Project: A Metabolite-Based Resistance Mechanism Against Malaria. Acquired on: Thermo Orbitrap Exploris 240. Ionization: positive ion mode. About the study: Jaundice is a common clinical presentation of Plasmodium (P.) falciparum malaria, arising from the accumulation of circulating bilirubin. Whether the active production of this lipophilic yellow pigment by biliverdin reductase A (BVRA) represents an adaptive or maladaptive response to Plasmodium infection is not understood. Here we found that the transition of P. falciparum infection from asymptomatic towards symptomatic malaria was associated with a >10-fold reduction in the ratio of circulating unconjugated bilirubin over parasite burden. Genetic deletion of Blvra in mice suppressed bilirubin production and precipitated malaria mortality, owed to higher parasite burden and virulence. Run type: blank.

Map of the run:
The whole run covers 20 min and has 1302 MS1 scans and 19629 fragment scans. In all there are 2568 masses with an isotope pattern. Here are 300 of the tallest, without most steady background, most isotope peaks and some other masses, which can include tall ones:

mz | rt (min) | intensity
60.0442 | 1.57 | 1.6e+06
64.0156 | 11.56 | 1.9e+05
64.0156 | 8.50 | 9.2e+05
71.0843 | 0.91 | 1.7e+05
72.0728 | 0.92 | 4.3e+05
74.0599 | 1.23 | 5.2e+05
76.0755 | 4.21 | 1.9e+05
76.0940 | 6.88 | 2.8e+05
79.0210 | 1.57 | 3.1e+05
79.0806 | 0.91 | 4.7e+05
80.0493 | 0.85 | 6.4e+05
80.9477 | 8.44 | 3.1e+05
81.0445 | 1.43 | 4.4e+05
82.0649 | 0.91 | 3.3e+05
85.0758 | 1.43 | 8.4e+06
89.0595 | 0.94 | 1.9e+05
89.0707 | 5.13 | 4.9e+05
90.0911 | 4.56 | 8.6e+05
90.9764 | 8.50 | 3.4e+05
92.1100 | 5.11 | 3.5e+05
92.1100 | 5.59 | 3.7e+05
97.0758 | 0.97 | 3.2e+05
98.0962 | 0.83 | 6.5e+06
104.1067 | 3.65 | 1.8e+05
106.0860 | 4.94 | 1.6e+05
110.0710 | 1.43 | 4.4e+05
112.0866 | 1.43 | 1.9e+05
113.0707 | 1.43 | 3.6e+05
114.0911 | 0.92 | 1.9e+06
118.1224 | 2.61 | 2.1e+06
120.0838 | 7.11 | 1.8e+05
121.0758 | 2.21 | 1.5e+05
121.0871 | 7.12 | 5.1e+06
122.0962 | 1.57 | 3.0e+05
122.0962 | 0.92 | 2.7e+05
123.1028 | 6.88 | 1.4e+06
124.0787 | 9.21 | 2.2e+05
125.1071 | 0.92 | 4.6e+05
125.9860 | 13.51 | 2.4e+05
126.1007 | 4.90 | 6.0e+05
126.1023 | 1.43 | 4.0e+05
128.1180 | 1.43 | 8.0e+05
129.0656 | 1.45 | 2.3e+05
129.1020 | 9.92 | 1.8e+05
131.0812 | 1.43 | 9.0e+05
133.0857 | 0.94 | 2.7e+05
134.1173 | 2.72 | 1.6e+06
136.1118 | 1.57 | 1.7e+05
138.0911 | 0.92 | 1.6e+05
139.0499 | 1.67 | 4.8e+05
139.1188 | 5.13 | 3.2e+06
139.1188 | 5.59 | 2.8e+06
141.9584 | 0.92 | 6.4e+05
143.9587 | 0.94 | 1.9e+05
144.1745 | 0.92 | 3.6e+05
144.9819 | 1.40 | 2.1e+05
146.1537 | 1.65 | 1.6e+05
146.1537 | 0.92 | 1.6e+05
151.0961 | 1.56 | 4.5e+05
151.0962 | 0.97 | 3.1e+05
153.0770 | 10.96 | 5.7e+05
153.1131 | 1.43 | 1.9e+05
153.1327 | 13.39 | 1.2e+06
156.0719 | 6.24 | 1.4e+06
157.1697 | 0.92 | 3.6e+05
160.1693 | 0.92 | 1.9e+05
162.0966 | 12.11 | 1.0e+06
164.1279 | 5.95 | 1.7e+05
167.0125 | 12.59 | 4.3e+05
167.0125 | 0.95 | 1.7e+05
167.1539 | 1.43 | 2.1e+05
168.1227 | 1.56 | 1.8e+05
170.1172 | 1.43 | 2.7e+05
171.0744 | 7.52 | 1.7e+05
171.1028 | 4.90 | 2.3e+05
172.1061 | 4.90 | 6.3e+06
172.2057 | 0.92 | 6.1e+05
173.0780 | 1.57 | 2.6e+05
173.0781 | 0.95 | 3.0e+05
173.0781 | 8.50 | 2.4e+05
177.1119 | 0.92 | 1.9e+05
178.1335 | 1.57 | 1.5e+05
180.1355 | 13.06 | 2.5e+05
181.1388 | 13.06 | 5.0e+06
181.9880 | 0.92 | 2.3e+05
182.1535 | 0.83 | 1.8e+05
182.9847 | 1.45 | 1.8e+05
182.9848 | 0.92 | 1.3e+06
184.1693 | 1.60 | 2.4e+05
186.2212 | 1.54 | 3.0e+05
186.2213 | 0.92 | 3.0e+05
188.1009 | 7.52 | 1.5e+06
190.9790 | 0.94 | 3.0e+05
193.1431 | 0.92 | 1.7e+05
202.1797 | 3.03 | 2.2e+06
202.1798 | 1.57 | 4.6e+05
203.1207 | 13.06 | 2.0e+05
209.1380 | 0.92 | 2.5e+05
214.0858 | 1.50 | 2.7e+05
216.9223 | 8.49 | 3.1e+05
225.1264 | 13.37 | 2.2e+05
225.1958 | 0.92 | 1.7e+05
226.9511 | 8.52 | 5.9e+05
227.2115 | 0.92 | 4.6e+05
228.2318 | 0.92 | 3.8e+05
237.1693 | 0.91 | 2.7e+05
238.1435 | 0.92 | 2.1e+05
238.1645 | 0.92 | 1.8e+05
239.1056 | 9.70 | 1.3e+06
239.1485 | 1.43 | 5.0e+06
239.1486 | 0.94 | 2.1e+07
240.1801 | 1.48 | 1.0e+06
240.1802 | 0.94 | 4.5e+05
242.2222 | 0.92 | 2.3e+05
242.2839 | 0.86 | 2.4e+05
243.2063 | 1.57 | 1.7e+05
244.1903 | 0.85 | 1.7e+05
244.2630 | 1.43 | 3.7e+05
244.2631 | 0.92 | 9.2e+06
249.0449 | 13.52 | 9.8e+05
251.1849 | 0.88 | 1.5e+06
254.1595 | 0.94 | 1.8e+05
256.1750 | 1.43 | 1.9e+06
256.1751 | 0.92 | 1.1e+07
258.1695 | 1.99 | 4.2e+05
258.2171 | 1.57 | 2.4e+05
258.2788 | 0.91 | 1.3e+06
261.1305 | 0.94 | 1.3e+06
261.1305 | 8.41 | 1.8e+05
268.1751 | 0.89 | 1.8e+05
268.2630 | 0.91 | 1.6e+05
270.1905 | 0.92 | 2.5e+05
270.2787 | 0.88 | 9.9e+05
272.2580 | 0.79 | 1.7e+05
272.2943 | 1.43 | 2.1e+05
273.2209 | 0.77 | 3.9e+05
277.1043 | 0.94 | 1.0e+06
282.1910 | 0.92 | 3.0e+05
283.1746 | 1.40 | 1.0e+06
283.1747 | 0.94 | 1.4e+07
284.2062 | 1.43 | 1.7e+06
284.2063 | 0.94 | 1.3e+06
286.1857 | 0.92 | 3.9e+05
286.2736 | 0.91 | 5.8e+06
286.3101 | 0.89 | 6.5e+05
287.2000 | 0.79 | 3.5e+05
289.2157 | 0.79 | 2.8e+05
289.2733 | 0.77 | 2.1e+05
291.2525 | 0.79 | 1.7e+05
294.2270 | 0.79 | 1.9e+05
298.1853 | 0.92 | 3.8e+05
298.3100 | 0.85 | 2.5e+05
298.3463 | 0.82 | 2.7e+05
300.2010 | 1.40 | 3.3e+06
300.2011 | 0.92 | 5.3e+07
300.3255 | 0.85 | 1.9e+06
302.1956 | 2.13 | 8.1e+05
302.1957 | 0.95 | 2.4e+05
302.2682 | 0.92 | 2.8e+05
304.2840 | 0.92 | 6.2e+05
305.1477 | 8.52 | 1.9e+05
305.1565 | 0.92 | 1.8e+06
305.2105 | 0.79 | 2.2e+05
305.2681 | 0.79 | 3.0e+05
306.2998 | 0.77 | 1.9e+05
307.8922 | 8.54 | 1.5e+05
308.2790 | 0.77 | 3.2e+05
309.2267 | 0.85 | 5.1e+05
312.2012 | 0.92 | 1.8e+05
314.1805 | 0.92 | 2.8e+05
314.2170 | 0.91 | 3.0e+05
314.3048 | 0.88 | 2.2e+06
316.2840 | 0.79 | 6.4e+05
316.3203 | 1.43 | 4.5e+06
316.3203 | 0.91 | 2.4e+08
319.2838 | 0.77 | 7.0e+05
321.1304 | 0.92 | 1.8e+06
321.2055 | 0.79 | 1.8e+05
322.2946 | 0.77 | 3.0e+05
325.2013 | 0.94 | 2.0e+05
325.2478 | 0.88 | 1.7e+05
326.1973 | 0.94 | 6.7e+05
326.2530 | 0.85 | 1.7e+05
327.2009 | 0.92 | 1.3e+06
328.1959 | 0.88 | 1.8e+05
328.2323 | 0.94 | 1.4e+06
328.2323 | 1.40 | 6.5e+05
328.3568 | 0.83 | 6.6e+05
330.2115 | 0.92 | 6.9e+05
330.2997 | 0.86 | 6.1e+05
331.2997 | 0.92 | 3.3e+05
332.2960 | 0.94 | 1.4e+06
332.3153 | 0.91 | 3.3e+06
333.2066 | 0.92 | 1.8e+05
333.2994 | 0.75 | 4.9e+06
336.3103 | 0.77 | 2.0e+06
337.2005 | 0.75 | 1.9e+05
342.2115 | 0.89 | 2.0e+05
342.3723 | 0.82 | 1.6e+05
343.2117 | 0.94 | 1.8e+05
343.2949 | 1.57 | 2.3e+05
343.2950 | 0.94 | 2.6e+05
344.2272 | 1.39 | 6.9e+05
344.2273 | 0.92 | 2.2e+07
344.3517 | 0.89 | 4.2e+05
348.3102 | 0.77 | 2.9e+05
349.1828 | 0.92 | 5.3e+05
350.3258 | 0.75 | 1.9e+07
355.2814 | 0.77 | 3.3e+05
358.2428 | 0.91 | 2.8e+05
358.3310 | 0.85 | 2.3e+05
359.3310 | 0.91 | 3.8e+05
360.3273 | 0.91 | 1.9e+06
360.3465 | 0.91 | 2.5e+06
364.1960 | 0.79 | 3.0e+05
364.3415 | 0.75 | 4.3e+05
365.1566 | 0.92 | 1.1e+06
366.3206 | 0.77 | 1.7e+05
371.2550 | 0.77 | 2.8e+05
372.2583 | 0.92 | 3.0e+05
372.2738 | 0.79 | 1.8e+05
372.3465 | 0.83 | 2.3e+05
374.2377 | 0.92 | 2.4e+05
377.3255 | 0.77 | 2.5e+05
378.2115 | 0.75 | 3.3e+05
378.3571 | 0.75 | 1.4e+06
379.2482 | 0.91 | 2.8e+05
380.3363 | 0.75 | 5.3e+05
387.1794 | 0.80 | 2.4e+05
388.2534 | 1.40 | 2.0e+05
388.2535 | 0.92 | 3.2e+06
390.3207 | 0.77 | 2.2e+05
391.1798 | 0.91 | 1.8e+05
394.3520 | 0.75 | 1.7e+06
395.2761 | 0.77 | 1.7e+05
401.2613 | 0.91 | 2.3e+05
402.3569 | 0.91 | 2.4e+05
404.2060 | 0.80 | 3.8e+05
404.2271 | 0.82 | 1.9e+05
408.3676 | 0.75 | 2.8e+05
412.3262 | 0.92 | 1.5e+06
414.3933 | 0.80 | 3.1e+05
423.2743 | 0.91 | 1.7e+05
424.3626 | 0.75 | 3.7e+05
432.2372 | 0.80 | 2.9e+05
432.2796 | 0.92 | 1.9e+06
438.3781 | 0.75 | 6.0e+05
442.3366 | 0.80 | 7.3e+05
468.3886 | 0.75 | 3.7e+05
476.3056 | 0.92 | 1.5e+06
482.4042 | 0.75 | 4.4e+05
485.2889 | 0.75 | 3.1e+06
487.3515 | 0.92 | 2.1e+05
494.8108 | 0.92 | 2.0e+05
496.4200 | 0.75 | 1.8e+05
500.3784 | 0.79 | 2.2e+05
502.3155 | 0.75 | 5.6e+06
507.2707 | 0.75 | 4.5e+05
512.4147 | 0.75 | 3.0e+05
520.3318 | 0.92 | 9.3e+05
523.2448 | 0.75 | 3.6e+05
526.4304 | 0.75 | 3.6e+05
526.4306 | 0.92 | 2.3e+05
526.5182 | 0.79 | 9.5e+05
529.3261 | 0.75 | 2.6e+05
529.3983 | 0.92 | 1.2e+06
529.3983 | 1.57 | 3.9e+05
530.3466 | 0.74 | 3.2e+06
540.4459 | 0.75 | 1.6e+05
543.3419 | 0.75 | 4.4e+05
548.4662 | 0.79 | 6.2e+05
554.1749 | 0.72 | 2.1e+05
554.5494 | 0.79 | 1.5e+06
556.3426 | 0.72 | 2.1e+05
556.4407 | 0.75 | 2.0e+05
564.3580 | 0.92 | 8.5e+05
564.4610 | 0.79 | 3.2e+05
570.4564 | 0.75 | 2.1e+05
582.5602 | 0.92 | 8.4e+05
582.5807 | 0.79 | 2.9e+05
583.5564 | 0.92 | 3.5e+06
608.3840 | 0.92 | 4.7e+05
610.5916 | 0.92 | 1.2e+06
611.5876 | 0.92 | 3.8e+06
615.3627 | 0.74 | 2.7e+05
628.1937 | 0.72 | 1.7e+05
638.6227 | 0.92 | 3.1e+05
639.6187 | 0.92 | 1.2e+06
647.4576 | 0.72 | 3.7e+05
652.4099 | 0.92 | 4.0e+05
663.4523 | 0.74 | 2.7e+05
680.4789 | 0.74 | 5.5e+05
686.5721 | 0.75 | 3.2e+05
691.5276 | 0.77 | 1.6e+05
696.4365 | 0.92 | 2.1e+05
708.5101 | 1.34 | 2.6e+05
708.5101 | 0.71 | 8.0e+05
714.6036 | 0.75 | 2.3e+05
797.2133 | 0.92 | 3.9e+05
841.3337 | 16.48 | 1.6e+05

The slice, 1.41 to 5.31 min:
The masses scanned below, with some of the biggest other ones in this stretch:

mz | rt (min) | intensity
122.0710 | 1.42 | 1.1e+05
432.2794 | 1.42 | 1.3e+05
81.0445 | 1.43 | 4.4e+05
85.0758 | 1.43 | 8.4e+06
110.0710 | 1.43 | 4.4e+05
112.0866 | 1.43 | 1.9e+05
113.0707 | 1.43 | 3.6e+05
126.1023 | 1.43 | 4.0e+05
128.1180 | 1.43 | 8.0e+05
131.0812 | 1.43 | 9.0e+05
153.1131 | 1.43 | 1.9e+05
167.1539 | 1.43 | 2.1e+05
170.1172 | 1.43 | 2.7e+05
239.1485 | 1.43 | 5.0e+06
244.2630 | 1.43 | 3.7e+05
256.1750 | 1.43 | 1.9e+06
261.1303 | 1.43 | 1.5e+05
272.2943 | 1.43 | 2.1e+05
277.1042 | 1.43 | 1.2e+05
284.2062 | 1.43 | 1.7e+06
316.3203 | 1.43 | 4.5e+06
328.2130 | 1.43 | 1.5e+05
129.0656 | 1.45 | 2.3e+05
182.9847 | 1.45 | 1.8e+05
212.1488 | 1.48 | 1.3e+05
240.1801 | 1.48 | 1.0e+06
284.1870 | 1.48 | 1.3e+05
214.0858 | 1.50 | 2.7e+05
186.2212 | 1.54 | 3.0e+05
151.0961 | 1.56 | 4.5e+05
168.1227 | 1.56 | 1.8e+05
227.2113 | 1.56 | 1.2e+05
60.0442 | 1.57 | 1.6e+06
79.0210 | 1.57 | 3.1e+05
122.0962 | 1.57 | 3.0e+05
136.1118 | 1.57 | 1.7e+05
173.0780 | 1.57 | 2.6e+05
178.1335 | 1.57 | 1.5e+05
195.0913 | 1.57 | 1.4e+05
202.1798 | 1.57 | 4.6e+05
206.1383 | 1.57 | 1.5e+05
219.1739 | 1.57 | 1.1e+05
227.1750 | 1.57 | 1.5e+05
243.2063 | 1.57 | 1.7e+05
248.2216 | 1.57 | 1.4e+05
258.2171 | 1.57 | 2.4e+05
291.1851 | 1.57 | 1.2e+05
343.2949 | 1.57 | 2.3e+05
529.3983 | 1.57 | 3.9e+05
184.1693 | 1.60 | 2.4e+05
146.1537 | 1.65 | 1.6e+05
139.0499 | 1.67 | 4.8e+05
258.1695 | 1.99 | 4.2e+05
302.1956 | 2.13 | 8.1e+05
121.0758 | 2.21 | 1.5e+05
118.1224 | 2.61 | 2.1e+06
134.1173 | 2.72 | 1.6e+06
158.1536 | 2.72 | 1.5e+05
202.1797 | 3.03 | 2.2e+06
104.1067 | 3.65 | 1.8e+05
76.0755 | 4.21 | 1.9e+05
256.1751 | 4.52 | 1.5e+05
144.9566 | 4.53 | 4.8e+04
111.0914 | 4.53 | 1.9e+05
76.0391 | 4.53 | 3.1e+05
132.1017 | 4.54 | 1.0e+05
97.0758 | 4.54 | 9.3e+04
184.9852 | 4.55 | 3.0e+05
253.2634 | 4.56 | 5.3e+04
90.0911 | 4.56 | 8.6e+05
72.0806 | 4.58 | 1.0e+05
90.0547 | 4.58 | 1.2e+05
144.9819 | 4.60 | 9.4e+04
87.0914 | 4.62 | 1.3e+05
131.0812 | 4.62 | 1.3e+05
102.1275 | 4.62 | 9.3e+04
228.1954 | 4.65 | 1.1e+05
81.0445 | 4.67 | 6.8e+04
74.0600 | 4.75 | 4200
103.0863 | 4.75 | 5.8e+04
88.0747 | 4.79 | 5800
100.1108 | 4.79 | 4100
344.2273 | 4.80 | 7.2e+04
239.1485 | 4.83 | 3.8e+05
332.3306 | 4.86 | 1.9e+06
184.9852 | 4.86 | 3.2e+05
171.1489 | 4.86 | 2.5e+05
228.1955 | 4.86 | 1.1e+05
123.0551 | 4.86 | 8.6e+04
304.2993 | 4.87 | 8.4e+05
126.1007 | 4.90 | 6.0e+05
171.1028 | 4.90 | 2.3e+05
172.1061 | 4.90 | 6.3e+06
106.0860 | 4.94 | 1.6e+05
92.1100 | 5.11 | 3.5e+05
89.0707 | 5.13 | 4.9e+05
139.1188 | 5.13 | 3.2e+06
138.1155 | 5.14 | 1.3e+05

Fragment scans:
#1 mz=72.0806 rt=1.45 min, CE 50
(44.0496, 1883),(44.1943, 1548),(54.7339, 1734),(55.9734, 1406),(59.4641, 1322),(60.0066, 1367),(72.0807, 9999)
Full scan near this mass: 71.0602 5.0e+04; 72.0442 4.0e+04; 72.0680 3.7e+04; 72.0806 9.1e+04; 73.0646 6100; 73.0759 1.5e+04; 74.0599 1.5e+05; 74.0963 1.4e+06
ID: Ion formula C4H10N+; adduct and structure open. May be an in-source fragment. The spectrum may be mixed.

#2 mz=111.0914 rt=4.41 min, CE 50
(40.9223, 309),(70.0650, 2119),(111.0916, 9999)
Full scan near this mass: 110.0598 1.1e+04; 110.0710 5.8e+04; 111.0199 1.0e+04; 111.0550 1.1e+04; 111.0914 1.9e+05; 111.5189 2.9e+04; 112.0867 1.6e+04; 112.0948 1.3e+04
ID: Ion formula C6H11N2+; adduct and structure open. This scan alone may not settle the call. (p = 0.97).
Annotated peaks: 70.0650 C4H8N+ (loss of C2H3N); 111.0916 precursor

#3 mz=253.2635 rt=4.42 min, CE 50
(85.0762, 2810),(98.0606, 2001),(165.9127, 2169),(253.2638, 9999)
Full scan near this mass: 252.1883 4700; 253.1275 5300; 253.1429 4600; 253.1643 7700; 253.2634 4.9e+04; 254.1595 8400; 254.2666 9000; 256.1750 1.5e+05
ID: Ion formula C16H33N2+; adduct and structure open. This scan alone may not settle the call.

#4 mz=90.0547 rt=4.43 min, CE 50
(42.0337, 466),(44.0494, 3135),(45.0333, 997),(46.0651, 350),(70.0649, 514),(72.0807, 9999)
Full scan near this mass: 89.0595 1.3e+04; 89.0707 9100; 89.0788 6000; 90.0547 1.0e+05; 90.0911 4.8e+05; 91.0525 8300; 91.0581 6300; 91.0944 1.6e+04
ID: Ion formula C3H8NO2+; adduct and structure open. The spectrum may be mixed.

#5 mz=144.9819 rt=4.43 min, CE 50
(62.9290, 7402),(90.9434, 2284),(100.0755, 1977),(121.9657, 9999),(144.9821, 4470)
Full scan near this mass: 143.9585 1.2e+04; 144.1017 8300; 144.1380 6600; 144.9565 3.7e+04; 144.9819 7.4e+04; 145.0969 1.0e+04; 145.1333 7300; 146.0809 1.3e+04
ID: Reads as inorganic or metal-containing ion. (p = 0.65)

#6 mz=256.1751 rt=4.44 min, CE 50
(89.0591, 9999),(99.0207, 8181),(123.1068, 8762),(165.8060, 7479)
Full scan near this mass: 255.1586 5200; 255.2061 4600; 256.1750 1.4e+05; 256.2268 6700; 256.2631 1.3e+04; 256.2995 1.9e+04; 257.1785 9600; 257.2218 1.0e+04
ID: Ion formula C10H26NO6+; adduct and structure open. This ion alone may not settle the call.

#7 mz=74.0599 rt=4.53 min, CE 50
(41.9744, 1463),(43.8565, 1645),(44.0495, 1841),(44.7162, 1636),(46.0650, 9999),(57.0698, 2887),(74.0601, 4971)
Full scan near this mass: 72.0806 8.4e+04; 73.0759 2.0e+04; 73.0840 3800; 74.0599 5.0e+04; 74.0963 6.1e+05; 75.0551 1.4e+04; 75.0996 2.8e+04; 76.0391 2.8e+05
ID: Ion C3H8NO+, likely [M+H]+ of C3H7NO; structure open. (p = 0.98) The spectrum may be mixed.
Candidates for C3H7NO [M+H]+, with the chance of each: Dimethylformamide, CN(C)C=O 0.37; N-Methylacetamide, CNC(C)=O 0.08; 2-methyloxiran-2-amine, CC1(N)CO1 0.03; Propanamide, CCC(N)=O 0.03; not listed 0.49
Annotated peaks: 44.0495 C2H6N+ (loss of CH2O); 46.0650 C2H8N+ (loss of CO); 74.0601 precursor

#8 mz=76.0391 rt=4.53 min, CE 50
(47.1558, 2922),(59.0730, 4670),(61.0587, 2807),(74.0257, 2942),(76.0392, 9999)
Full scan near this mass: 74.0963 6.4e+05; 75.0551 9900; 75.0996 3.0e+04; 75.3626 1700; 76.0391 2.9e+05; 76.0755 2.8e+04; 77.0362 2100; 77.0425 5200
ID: Tentative composition C2H6NO2+.

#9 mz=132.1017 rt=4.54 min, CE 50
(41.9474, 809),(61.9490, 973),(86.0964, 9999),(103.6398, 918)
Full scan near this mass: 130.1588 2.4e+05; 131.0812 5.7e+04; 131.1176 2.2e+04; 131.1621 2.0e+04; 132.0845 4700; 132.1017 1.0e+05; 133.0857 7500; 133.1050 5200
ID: Ion C6H14NO2+, likely [M+H]+ of C6H13NO2; structure open. (p = 0.86).
Candidates for C6H13NO2 [M+H]+, with the chance of each: Isoleucine, CCC(C)C(N)C(=O)O 0.26; Leucine, CC(C)CC(N)C(=O)O 0.04; not listed 0.70
Annotated peaks: 86.0964 C5H12N+ (loss of CH2O2)

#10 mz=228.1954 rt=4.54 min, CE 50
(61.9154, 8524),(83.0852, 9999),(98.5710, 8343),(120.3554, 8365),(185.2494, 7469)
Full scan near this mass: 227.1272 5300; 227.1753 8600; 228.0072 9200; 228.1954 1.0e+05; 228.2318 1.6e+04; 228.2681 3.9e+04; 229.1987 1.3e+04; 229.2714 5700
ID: Ion formula C13H26NO2+; adduct and structure open. This scan alone may not settle the call. Some main peaks are unassigned, so the spectrum may be mixed.

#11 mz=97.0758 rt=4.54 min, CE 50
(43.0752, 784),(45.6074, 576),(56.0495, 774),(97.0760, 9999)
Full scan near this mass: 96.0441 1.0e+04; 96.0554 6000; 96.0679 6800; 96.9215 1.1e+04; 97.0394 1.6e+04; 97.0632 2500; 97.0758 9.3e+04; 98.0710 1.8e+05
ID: Ion formula C5H9N2+; adduct and structure open. This scan alone may not settle the call.

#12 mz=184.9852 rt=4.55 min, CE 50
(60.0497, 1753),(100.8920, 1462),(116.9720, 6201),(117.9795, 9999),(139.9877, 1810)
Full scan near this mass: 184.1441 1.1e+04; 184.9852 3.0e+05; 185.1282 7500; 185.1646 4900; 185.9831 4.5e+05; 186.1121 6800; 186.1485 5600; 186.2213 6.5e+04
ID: Reads as inorganic or metal-containing ion. (p = 0.65)

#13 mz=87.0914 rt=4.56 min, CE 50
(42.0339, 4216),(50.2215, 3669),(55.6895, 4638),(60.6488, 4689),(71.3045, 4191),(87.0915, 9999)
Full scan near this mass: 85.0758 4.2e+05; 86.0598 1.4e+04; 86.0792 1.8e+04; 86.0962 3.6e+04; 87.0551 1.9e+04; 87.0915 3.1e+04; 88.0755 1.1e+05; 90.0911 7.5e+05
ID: Ion formula C4H11N2+; adduct and structure open. This scan alone may not settle the call. Some main peaks are unassigned, so the spectrum may be mixed.

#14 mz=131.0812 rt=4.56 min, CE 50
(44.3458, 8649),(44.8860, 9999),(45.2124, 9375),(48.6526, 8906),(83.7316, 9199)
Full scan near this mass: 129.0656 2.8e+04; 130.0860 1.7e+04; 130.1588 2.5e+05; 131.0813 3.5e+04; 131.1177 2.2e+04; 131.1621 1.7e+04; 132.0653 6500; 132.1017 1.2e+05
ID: Ion formula C5H11N2O2+; adduct and structure open. This scan alone may not settle the call. The spectrum may be mixed.

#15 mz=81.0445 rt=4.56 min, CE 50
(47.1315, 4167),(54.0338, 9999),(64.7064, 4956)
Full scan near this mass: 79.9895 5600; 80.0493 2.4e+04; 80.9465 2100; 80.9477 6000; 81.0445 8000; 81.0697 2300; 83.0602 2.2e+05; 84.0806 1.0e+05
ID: Ion C4H5N2+, likely [M+H]+ of C4H4N2; structure open. This scan alone may not settle the call. (p = 0.83) The spectrum may be mixed.
Candidates for C4H4N2 [M+H]+, with the chance of each: Pyrazine, c1cnccn1 0.24; Succinonitrile, N#CCCC#N 0.04; Pyrimidine, c1cncnc1 0.04; Pyridazine, c1ccnnc1 0.04; not listed 0.64
Annotated peaks: 54.0338 C3H4N+ (loss of HCN)

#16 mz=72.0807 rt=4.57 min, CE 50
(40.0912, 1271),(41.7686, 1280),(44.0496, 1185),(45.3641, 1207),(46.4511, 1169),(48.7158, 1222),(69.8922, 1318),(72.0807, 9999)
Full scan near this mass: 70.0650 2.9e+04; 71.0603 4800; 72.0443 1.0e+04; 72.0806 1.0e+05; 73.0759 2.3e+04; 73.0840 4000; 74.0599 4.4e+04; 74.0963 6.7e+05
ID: Ion formula C4H10N+; adduct and structure open.

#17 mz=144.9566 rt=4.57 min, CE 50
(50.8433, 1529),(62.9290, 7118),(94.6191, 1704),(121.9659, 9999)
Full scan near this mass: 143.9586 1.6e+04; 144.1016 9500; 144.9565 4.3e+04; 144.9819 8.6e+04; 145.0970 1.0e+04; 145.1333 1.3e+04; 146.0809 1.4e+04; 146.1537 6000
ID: Reads as inorganic or metal-containing ion. This scan alone may not settle the call. (p = 0.78) The spectrum may be mixed.

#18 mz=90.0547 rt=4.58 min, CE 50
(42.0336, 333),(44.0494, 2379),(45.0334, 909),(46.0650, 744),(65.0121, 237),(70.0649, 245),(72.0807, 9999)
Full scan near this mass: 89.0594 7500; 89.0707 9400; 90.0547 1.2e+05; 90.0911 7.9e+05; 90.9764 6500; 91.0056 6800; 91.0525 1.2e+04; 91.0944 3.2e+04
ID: Ion formula C3H8NO2+; adduct and structure open. The spectrum may be mixed.

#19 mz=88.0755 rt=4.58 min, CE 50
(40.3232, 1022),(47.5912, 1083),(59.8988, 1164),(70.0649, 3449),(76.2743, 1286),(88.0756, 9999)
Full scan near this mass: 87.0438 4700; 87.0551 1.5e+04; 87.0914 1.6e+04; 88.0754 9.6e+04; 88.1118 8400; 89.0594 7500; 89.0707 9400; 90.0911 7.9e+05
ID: Ion formula C4H10NO+; adduct and structure open. This scan alone may not settle the call.

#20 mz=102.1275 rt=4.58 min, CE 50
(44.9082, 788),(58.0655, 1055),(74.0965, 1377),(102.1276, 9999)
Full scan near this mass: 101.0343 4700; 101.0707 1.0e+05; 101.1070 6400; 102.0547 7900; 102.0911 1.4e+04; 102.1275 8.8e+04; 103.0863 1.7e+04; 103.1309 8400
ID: Ion C6H16N+, likely [M+H]+ of C6H15N; structure open. (p = 0.72).
Candidates for C6H15N [M+H]+, with the chance of each: Triethylamine, CCN(CC)CC 0.30; hexylamine, CCCCCCN 0.16; not listed 0.54
Annotated peaks: 58.0655 C3H8N+ (loss of C3H8); 74.0965 C4H12N+ (loss of C2H4); 102.1276 precursor

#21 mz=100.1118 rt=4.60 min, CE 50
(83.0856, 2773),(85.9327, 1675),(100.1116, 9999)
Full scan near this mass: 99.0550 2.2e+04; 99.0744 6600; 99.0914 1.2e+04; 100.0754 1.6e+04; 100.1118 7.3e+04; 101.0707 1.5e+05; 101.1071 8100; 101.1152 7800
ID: Ion formula C6H14N+; adduct and structure open. This scan alone may not settle the call. (p = 0.98).
Annotated peaks: 83.0856 C6H11+ (loss of NH3); 100.1116 precursor

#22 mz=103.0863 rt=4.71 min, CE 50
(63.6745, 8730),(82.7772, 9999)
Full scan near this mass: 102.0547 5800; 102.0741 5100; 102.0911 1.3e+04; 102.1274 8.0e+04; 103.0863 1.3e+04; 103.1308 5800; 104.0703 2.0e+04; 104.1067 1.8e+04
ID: Tentative composition C4H11N2O+. This ion alone may not settle the call. Some main peaks are unassigned, so the spectrum may be mixed.

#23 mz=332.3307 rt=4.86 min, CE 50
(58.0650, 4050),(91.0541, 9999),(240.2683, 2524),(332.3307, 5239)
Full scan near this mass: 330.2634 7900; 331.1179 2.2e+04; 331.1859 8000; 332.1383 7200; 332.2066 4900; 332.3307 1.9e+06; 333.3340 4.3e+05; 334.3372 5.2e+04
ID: [M]+ of C23H42N: Benzyl-dimethyl-tetradecylammonium, CCCCCCCCCCCCCC[N+](C)(C)Cc1ccccc1, or an isomer much like it. (p = 0.97). Class: Benzene and substituted derivatives.
Annotated peaks: 58.0650 C3H8N+; 91.0541 C7H7+; 240.2683 C16H34N+ (loss of C7H8); 332.3307 precursor

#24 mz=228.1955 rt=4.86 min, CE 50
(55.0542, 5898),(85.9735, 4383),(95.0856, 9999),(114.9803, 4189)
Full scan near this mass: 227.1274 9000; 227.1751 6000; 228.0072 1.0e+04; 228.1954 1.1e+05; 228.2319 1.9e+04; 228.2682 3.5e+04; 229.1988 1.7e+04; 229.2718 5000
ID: Ion formula C13H26NO2+; adduct and structure open. (p = 0.98).
Annotated peaks: 55.0542 C4H7+; 95.0856 C7H11+

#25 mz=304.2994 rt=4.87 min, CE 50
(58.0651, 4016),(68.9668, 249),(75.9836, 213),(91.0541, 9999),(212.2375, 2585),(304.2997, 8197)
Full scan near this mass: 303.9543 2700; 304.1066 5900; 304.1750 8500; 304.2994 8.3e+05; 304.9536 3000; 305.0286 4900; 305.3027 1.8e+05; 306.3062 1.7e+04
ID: Ion formula C21H38N+; adduct and structure open. (p = 1.00). Class: Benzene and substituted derivatives.
Annotated peaks: 58.0651 C3H8N+; 91.0541 C7H7+; 212.2375 C14H30N+ (loss of C7H8); 304.2997 precursor

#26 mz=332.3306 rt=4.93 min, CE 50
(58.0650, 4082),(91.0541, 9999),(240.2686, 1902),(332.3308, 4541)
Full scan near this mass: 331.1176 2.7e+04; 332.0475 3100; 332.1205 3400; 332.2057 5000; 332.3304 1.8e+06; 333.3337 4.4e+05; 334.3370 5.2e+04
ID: [M]+ of C23H42N: Benzyl-dimethyl-tetradecylammonium, CCCCCCCCCCCCCC[N+](C)(C)Cc1ccccc1, or an isomer much like it. (p = 0.96). Class: Benzene and substituted derivatives.
Annotated peaks: 58.0650 C3H8N+; 91.0541 C7H7+; 240.2686 C16H34N+ (loss of C7H8); 332.3308 precursor

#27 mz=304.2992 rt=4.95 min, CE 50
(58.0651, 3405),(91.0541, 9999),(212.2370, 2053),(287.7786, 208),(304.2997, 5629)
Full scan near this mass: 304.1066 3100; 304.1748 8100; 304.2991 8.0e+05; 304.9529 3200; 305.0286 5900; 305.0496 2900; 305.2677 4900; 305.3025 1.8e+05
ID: Ion formula C21H38N+; adduct and structure open. (p = 1.00). Class: Benzene and substituted derivatives.
Annotated peaks: 58.0651 C3H8N+; 91.0541 C7H7+; 212.2370 C14H30N+ (loss of C7H8); 304.2997 precursor

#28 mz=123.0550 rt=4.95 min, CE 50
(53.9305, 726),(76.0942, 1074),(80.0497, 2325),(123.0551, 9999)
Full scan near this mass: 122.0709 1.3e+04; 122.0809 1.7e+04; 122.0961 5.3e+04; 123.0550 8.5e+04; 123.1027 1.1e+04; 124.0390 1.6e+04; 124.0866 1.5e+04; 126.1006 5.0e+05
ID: Ion C6H7N2O+, likely [M+H]+ of C6H6N2O; structure open. (p = 0.73).
Candidates for C6H6N2O [M+H]+, with the chance of each: Nicotinamide, NC(=O)c1cccnc1 0.32; Isonicotinamide, NC(=O)c1ccncc1 0.10; 4H-pyrrolo[1,2-e][1,2,5]oxadiazine, C1=NOc2cccn2C1 0.06; not listed 0.52
Annotated peaks: 80.0497 C5H6N+ (loss of HNCO); 123.0551 precursor

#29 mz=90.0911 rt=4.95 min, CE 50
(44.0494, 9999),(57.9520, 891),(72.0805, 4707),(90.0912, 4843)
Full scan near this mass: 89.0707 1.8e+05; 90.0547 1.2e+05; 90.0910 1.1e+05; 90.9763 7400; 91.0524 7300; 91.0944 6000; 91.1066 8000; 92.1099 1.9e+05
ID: Ion C4H12NO+, likely [M+H]+ of C4H11NO; structure open. (p = 0.73) The spectrum may be mixed.
Candidates for C4H11NO [M+H]+, with the chance of each: Dimethylethanolamine, CN(C)CCO 0.30; 2-(ethylamino)ethanol, CCNCCO 0.04; not listed 0.66
Annotated peaks: 44.0494 C2H6N+ (loss of C2H6O); 72.0805 C4H10N+ (loss of H2O); 90.0912 precursor

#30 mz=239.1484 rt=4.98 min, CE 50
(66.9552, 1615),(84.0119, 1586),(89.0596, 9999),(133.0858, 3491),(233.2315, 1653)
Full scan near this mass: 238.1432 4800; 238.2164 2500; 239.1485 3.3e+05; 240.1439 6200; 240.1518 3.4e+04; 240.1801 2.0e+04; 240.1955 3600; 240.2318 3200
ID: Ion C10H23O6+, likely [M+H]+ of C10H22O6; structure open. (p = 0.88).
Candidates for C10H22O6 [M+H]+, with the chance of each: pentaethylene glycol, OCCOCCOCCOCCOCCO 0.37; not listed 0.63
Annotated peaks: 89.0596 C4H9O2+; 133.0858 C6H13O3+

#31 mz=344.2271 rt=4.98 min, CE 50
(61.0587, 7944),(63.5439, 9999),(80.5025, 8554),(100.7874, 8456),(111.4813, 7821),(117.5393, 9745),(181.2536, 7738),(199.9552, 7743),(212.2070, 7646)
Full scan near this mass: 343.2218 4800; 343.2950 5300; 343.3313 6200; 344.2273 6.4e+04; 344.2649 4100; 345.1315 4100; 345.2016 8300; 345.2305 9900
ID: Tentative composition C14H34NO8+. This scan alone may not settle the call. Some main peaks are unassigned, so the spectrum may be mixed.

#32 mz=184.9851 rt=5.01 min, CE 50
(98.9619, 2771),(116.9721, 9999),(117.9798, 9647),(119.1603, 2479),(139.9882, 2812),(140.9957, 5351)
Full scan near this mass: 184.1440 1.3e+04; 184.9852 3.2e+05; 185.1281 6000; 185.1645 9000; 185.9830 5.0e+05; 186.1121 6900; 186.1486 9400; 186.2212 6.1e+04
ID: Reads as inorganic or metal-containing ion. (p = 0.80)

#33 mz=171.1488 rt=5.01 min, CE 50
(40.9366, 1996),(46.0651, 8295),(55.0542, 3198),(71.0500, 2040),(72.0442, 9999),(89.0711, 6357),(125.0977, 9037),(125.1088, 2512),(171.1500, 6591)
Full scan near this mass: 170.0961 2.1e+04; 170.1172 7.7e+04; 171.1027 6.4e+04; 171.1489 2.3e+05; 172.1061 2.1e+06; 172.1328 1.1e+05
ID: Ion C9H19N2O+, likely [M+H]+ of C9H18N2O; structure open. (p = 0.98). Class: Organic carbonic acids and derivatives.
Candidates for C9H18N2O [M+H]+, with the chance of each: 3-Cyclohexyl-1,1-dimethylurea, CN(C)C(=O)NC1CCCCC1 0.34; not listed 0.66
Annotated peaks: 46.0651 C2H8N+; 55.0542 C4H7+; 71.0500 C4H7O+; 72.0442 C3H6NO+ (loss of C6H13N); 89.0711 C3H9N2O+ (loss of C6H10); 171.1500 precursor

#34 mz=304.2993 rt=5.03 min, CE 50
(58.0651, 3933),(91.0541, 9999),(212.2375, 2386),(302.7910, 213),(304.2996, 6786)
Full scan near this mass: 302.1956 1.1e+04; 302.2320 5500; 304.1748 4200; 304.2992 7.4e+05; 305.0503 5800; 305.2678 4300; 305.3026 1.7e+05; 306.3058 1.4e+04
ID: [M]+ of C21H38N: Benzododecinium, CCCCCCCCCCCC[N+](C)(C)Cc1ccccc1, or an isomer much like it. (p = 0.97). Class: Benzene and substituted derivatives.
Annotated peaks: 58.0651 C3H8N+; 91.0541 C7H7+; 212.2375 C14H30N+ (loss of C7H8); 304.2996 precursor

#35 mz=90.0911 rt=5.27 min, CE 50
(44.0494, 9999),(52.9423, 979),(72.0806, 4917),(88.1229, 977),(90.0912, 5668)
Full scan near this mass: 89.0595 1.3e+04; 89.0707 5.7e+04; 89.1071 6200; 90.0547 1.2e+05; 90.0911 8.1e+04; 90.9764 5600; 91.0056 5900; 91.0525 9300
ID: Ion C4H12NO+, likely [M+H]+ of C4H11NO; structure open. (p = 0.91). Class: Organonitrogen compounds.
Candidates for C4H11NO [M+H]+, with the chance of each: Dimethylethanolamine, CN(C)CCO 0.45; 2-(ethylamino)ethanol, CCNCCO 0.03; not listed 0.52
Annotated peaks: 44.0494 C2H6N+ (loss of C2H6O); 72.0806 C4H10N+ (loss of H2O); 90.0912 precursor

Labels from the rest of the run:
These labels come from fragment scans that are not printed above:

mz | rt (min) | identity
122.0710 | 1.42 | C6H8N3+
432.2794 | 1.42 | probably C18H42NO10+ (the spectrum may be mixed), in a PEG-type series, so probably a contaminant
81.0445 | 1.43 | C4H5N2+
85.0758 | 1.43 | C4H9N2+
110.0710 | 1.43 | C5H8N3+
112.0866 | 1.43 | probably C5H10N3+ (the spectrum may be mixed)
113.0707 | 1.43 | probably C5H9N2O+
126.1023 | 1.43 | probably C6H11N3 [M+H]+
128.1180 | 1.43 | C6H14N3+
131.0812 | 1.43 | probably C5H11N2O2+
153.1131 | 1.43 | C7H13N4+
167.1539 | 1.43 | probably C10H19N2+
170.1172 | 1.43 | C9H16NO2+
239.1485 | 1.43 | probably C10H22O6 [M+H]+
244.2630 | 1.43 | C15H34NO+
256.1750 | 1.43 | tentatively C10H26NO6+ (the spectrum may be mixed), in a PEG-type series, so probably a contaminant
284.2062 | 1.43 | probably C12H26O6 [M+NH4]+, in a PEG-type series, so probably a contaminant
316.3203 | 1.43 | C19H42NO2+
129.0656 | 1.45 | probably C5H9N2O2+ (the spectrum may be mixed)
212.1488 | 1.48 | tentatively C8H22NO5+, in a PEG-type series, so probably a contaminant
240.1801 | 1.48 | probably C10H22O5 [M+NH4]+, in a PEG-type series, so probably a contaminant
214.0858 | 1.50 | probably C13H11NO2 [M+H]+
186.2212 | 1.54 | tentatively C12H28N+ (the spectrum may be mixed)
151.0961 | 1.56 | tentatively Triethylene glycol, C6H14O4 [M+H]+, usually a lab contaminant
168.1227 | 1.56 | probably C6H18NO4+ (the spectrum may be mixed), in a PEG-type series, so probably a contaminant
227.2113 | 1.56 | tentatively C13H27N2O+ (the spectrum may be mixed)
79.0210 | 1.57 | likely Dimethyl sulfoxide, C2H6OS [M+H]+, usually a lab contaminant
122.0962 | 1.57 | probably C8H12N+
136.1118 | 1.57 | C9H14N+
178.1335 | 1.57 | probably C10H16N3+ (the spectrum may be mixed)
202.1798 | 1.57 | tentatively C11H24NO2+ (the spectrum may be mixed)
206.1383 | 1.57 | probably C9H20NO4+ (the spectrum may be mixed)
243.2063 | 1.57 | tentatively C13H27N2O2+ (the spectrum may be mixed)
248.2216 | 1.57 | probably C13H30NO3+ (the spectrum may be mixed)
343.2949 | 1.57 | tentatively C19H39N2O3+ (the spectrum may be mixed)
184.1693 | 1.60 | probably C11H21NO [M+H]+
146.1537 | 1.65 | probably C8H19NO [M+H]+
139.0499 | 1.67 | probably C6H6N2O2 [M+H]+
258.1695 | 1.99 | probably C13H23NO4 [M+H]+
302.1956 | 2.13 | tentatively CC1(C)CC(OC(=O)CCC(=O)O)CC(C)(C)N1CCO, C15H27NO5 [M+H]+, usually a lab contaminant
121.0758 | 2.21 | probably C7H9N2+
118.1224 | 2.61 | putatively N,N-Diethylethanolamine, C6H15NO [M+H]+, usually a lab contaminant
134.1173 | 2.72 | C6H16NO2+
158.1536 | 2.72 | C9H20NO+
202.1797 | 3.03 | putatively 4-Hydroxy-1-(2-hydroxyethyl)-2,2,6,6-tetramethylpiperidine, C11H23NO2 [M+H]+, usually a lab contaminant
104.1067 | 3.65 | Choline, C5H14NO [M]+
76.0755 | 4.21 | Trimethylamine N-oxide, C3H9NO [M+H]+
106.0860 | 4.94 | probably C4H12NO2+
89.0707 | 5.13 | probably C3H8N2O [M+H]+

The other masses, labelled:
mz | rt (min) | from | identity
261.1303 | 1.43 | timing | probably [M+Na]+ of the molecule that gives 239.1485 (C10H22O6)
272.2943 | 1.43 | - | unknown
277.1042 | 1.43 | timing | probably [M+K]+ of the molecule that gives 239.1485 (C10H22O6)
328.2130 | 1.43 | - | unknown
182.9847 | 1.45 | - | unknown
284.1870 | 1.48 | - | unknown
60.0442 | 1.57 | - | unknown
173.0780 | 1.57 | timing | probably [M+Na]+ of the molecule that gives 151.0961 (tentatively Triethylene glycol), usually a lab contaminant
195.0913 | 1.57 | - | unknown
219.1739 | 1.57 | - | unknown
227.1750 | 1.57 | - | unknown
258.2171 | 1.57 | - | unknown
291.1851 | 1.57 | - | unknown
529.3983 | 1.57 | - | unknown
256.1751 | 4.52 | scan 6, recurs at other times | probably C10H26NO6+ (perhaps background, or a peak's tail)
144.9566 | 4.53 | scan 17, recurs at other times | probably an inorganic or metal-containing ion (perhaps background, or a peak's tail)
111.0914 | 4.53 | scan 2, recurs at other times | probably C6H11N2+ (perhaps background, or a peak's tail)
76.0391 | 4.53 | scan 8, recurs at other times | tentatively C2H6NO2+ (perhaps background, or a peak's tail)
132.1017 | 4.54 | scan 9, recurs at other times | probably C6H13NO2 [M+H]+ (perhaps background, or a peak's tail)
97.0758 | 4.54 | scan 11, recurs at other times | probably C5H9N2+ (perhaps background, or a peak's tail)
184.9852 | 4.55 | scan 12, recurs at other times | probably an inorganic or metal-containing ion (perhaps background, or a peak's tail)
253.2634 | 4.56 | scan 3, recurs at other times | probably C16H33N2+ (perhaps background, or a peak's tail)
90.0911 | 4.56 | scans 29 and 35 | probably C4H11NO [M+H]+ (the spectrum may be mixed)
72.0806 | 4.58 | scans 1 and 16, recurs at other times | probably C4H10N+ (the spectrum may be mixed) (perhaps background, or a peak's tail)
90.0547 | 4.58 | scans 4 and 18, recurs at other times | probably C3H8NO2+ (the spectrum may be mixed) (perhaps background, or a peak's tail)
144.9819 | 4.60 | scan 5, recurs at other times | probably an inorganic or metal-containing ion (perhaps background, or a peak's tail)
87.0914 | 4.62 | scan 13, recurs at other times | probably C4H11N2+ (the spectrum may be mixed) (perhaps background, or a peak's tail)
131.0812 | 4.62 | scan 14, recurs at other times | probably C5H11N2O2+ (the spectrum may be mixed) (perhaps background, or a peak's tail)
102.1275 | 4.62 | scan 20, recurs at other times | probably C6H15N [M+H]+ (perhaps background, or a peak's tail)
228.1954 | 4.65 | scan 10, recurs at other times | probably C13H26NO2+ (the spectrum may be mixed) (perhaps background, or a peak's tail)
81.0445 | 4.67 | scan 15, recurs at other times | probably C4H4N2 [M+H]+ (the spectrum may be mixed) (perhaps background, or a peak's tail)
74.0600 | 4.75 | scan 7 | probably C3H7NO [M+H]+ (the spectrum may be mixed)
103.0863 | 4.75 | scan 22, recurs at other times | tentatively C4H11N2O+ (the spectrum may be mixed) (perhaps background, or a peak's tail)
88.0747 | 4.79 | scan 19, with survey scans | probably an isotope peak of 86.0792, and not the ion that its scan alone suggests
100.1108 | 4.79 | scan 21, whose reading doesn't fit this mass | unknown
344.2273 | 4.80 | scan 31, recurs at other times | tentatively C14H34NO8+ (the spectrum may be mixed) (perhaps background, or a peak's tail)
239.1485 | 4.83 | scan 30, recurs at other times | probably C10H22O6 [M+H]+ (perhaps background, or a peak's tail)
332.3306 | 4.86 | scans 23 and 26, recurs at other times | Benzyl-dimethyl-tetradecylammonium or an isomer, C23H42N [M]+, usually a lab contaminant (perhaps background, or a peak's tail)
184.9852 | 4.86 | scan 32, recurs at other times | probably an inorganic or metal-containing ion (perhaps background, or a peak's tail)
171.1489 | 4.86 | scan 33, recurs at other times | probably C9H18N2O [M+H]+ (perhaps background, or a peak's tail)
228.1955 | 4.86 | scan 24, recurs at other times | C13H26NO2+ (perhaps background, or a peak's tail)
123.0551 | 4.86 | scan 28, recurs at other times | probably C6H6N2O [M+H]+ (perhaps background, or a peak's tail)
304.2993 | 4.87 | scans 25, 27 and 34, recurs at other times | Benzododecinium or an isomer, C21H38N [M]+, usually a lab contaminant (perhaps background, or a peak's tail)
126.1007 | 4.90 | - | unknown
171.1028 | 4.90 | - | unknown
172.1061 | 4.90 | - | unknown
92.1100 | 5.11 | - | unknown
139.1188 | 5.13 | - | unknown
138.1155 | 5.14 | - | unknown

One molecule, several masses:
- At 1.43 min, 3 masses probably come from one molecule, C10H22O6: 239.1485 [M+H]+, 261.1303 [M+Na]+ and 277.1042 [M+K]+.
- At 1.56 min, 2 masses probably come from one molecule, tentatively Triethylene glycol (C6H14O4), usually a lab contaminant: 151.0961 [M+H]+ and 173.0780 [M+Na]+.